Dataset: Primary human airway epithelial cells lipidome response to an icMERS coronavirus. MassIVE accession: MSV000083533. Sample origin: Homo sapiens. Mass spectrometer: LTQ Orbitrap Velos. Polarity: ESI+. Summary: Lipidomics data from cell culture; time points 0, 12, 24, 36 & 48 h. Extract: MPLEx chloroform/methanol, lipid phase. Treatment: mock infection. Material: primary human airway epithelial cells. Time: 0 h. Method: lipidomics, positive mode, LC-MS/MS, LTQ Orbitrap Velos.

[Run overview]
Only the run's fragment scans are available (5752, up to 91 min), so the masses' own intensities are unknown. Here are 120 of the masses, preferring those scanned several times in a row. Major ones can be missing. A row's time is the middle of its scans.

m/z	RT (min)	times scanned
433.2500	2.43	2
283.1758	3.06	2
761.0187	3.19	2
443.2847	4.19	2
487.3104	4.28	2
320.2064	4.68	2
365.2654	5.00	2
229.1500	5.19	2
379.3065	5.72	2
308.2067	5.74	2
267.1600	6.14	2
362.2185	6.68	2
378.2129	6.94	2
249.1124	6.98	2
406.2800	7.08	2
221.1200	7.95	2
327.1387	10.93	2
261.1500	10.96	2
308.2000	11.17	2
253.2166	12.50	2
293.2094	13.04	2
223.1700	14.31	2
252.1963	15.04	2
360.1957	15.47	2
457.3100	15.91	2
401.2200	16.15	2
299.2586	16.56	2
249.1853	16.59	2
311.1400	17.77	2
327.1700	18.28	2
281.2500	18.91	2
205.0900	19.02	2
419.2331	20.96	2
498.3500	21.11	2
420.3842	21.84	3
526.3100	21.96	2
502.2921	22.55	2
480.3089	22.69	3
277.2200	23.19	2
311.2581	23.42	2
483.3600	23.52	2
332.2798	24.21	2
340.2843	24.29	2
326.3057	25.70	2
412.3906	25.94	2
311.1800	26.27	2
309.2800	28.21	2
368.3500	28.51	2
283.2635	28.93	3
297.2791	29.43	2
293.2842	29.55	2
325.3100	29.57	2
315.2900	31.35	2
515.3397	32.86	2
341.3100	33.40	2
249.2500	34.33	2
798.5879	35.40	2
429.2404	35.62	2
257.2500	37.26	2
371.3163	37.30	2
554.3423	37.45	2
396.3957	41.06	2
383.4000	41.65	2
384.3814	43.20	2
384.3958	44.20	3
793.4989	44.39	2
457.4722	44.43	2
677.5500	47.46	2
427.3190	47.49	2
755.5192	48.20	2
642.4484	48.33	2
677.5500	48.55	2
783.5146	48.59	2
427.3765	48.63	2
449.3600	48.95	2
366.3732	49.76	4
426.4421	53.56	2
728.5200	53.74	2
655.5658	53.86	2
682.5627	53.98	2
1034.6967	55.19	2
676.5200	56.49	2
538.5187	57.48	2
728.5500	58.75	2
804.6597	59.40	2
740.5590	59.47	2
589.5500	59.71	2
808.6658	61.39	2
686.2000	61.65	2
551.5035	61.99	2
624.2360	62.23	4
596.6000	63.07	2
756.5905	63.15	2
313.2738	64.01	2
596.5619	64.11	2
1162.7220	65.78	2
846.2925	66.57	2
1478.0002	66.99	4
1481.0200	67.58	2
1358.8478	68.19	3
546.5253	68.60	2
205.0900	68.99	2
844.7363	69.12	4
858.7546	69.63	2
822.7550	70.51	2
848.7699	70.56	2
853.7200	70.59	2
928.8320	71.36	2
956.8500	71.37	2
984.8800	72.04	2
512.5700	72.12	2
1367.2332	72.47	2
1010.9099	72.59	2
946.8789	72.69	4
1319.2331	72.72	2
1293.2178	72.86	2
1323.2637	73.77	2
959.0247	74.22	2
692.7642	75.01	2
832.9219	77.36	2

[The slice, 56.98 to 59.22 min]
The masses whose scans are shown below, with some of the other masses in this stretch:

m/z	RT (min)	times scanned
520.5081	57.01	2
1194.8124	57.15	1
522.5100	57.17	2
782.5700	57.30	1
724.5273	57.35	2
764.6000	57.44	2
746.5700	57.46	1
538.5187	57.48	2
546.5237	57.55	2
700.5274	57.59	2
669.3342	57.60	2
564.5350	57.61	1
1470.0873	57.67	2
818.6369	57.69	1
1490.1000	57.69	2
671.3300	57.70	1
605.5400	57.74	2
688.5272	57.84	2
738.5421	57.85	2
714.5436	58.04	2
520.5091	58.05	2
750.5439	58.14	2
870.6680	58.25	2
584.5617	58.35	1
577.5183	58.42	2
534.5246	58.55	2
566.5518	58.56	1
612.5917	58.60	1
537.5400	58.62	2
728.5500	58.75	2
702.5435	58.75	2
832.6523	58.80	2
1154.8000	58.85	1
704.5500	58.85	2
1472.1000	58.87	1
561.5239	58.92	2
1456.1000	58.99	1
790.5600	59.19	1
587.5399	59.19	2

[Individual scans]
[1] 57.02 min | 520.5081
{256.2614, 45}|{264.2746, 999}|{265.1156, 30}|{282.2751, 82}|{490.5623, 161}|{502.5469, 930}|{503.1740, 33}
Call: Composition C34H66NO2+; not identified further. This scan alone may not settle the call. Some main peaks are unassigned, so the spectrum may be mixed.

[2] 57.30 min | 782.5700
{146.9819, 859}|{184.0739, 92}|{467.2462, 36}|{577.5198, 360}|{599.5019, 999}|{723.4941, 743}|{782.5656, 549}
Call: Lipid PC 34:1 (C42H82NO8P, [M+Na]+); chains and positions are not fixed.
Peak assignments: 146.9819 = C2H5NaO4P+; 723.4941 = C39H73NaO8P+ (C3H9N lost); 782.5656 = C42H82NNaO8P+ precursor

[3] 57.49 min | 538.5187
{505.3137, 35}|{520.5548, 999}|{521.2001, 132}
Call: Composition C34H68NO3+; not identified further. This scan alone may not settle the call. Some main peaks are unassigned, so the spectrum may be mixed.

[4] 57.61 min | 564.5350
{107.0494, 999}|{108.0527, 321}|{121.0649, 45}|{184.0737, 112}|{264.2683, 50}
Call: Ion formula probably C36H70NO3+.
Peak assignments: 107.0494 = C7H7O+; 121.0649 = C8H9O+; 264.2683 = C18H34N+

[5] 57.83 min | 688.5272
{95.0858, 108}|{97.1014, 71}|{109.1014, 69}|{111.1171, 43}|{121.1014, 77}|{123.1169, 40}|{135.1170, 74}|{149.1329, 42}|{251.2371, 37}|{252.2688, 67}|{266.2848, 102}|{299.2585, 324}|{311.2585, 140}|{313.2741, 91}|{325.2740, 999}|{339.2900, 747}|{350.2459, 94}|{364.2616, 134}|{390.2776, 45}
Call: Likely formula C38H74NO7P ([M+H]+, ion C38H75NO7P+). Class: Glycerophospholipids.
Peak assignments: 95.0858 = C7H11+; 97.1014 = C7H13+; 109.1014 = C8H13+; 111.1171 = C8H15+; 121.1014 = C9H13+; 123.1169 = C9H15+; 135.1170 = C10H15+; 149.1329 = C11H17+; 252.2688 = C17H34N+; 266.2848 = C18H36N+; 299.2585 = C18H35O3+; 311.2585 = C19H35O3+; 313.2741 = C19H37O3+; 325.2740 = C20H37O3+; 339.2900 = C21H39O3+; 350.2459 = C17H37NO4P+; 364.2616 = C18H39NO4P+; 390.2776 = C20H41NO4P+

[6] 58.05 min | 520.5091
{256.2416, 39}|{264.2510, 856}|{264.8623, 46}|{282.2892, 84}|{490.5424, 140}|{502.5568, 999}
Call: Composition C34H66NO2+; not identified further. This scan alone may not settle the call. Some main peaks are unassigned, so the spectrum may be mixed.

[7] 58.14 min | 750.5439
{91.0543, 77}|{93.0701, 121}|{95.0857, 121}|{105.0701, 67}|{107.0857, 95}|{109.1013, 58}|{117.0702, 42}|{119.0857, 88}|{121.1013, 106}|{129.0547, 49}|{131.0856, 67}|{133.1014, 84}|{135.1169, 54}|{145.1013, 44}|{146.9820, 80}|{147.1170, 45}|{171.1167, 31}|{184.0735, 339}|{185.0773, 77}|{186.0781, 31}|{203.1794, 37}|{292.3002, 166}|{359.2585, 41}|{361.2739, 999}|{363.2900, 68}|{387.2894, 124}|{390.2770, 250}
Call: Likely formula C43H76NO7P ([M+H]+, ion C43H77NO7P+). Class: Glycerophospholipids.
Peak assignments: 91.0543 = C7H7+; 93.0701 = C7H9+; 95.0857 = C7H11+; 105.0701 = C8H9+; 107.0857 = C8H11+; 109.1013 = C8H13+; 117.0702 = C9H9+; 119.0857 = C9H11+; 121.1013 = C9H13+; 129.0547 = C6H9O3+; 131.0856 = C10H11+; 133.1014 = C10H13+; 135.1169 = C10H15+; 145.1013 = C11H13+; 147.1170 = C11H15+; 184.0735 = C5H15NO4P+; 292.3002 = C20H38N+; 359.2585 = C23H35O3+; 361.2739 = C23H37O3+; 363.2900 = C23H39O3+; 387.2894 = C25H39O3+; 390.2770 = C20H41NO4P+

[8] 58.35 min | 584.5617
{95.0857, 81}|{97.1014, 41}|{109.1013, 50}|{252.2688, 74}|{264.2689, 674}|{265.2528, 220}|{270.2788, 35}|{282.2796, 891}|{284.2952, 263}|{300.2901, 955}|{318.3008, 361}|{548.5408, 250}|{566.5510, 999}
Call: Likely formula C36H73NO4 ([M+H]+, ion C36H74NO4+). Class: Sphingolipids.
Peak assignments: 95.0857 = C7H11+; 97.1014 = C7H13+; 109.1013 = C8H13+; 252.2688 = C17H34N+; 264.2689 = C18H34N+; 265.2528 = C18H33O+; 282.2796 = C18H36NO+; 284.2952 = C18H38NO+; 300.2901 = C18H38NO2+; 318.3008 = C18H40NO3+; 548.5408 = C36H70NO2+ (2 H2O lost); 566.5510 = C36H72NO3+ (H2O lost)

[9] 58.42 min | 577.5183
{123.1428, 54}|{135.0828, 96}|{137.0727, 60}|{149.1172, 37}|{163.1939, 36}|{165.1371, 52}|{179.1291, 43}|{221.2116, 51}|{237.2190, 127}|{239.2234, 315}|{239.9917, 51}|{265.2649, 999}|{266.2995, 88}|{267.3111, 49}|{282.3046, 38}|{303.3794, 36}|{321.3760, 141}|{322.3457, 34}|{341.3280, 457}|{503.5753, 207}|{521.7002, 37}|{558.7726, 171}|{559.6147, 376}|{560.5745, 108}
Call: Composition C37H69O4+; not identified further. This scan alone may not settle the call.

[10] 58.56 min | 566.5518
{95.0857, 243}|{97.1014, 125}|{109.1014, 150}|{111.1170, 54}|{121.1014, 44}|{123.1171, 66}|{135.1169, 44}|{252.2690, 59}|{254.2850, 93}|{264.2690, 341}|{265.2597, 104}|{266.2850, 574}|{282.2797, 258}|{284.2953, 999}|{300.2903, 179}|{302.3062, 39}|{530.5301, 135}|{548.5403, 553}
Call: ceramide; Cer 18:1;O2/18:0; C36H71NO3; [M+H]+.
Peak assignments: 95.0857 = C7H11+; 97.1014 = C7H13+; 109.1014 = C8H13+; 111.1170 = C8H15+; 121.1014 = C9H13+; 123.1171 = C9H15+; 135.1169 = C10H15+; 252.2690 = C17H34N+; 254.2850 = C17H36N+; 264.2690 = C18H34N+; 266.2850 = C18H36N+; 282.2797 = C18H36NO+; 284.2953 = C18H38NO+; 300.2903 = C18H38NO2+; 530.5301 = C36H68NO+ (2 H2O lost); 548.5403 = C36H70NO2+ (H2O lost)

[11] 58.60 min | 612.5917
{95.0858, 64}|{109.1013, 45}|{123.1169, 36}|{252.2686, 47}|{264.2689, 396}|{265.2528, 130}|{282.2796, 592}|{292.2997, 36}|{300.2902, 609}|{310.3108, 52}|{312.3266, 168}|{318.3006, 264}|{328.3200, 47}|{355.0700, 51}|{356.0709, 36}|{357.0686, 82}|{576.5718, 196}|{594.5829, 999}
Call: Likely formula C38H77NO4 ([M+H]+, ion C38H78NO4+). Class: Sphingolipids.
Peak assignments: 95.0858 = C7H11+; 109.1013 = C8H13+; 252.2686 = C17H34N+; 264.2689 = C18H34N+; 265.2528 = C18H33O+; 282.2796 = C18H36NO+; 300.2902 = C18H38NO2+; 310.3108 = C20H40NO+; 312.3266 = C20H42NO+; 318.3006 = C18H40NO3+; 328.3200 = C20H42NO2+; 576.5718 = C38H74NO2+ (2 H2O lost); 594.5829 = C38H76NO3+ (H2O lost)

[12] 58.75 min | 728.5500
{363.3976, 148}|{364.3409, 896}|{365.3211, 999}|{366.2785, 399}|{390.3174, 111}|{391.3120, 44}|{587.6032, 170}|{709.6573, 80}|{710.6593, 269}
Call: Formula candidates: C41H80NO5P2+ 0.13. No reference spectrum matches.

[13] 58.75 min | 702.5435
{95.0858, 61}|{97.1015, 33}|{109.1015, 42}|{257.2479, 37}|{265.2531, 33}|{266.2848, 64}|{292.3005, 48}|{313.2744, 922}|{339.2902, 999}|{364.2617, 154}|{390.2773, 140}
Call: Composition C39H77NO7P+; not identified further. Class: Glycerophospholipids.
Peak assignments: 95.0858 = C7H11+; 109.1015 = C8H13+; 266.2848 = C18H36N+; 292.3005 = C20H38N+; 313.2744 = C19H37O3+; 339.2902 = C21H39O3+; 364.2617 = C18H39NO4P+; 390.2773 = C20H41NO4P+

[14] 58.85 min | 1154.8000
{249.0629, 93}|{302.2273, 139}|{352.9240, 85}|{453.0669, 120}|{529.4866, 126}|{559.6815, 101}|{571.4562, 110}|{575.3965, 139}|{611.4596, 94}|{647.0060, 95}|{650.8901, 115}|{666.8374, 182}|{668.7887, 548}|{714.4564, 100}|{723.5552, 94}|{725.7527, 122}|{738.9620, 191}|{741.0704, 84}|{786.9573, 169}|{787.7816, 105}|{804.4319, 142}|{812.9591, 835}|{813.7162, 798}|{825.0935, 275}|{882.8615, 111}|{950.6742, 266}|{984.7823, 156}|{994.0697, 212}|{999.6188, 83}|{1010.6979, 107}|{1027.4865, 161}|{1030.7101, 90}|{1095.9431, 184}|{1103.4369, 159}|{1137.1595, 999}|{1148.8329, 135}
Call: Ion formula probably C54H104N15O12+.

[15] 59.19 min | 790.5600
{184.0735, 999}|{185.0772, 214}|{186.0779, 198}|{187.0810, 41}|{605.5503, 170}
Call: Likely formula C42H80NO10P ([M+H]+, ion C42H81NO10P+). Class: Glycerophospholipids. This scan alone may not settle the call.
Peak assignments: 184.0735 = C5H15NO4P+; 605.5503 = C39H73O4+ (C3H8NO6P lost)

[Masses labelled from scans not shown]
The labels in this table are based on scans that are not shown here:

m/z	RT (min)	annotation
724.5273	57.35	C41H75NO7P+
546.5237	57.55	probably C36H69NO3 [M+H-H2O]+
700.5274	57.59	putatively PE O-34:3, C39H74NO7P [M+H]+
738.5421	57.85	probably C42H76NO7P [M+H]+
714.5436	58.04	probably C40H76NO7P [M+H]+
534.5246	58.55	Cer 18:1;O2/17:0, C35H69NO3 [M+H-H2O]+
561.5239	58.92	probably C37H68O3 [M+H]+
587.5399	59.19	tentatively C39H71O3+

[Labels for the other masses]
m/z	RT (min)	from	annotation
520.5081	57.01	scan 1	probably C34H66NO2+ (the spectrum may be mixed)
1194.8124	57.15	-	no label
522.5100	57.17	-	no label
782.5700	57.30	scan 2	PC 34:1, C42H82NO8P [M+Na]+
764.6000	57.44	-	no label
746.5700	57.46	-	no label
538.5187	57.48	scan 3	probably C34H68NO3+ (the spectrum may be mixed)
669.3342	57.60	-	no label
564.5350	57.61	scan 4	tentatively C36H70NO3+
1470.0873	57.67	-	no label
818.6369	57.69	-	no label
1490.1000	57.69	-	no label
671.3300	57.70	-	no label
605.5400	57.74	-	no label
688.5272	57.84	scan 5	probably C38H74NO7P [M+H]+
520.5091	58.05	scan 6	probably C34H66NO2+ (the spectrum may be mixed)
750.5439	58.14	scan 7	probably C43H76NO7P [M+H]+
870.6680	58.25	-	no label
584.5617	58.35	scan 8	probably C36H73NO4 [M+H]+
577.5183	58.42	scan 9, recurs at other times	probably C37H69O4+ (perhaps background, or a peak's tail)
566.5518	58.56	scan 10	Cer 18:1;O2/18:0, C36H71NO3 [M+H]+
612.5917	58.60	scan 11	probably C38H77NO4 [M+H]+
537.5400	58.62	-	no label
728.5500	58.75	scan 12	no label
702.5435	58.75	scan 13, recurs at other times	C39H77NO7P+ (perhaps background, or a peak's tail)
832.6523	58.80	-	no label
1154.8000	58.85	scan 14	tentatively C54H104N15O12+
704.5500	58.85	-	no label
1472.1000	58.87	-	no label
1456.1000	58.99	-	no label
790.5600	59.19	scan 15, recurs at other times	probably C42H80NO10P [M+H]+ (perhaps background, or a peak's tail)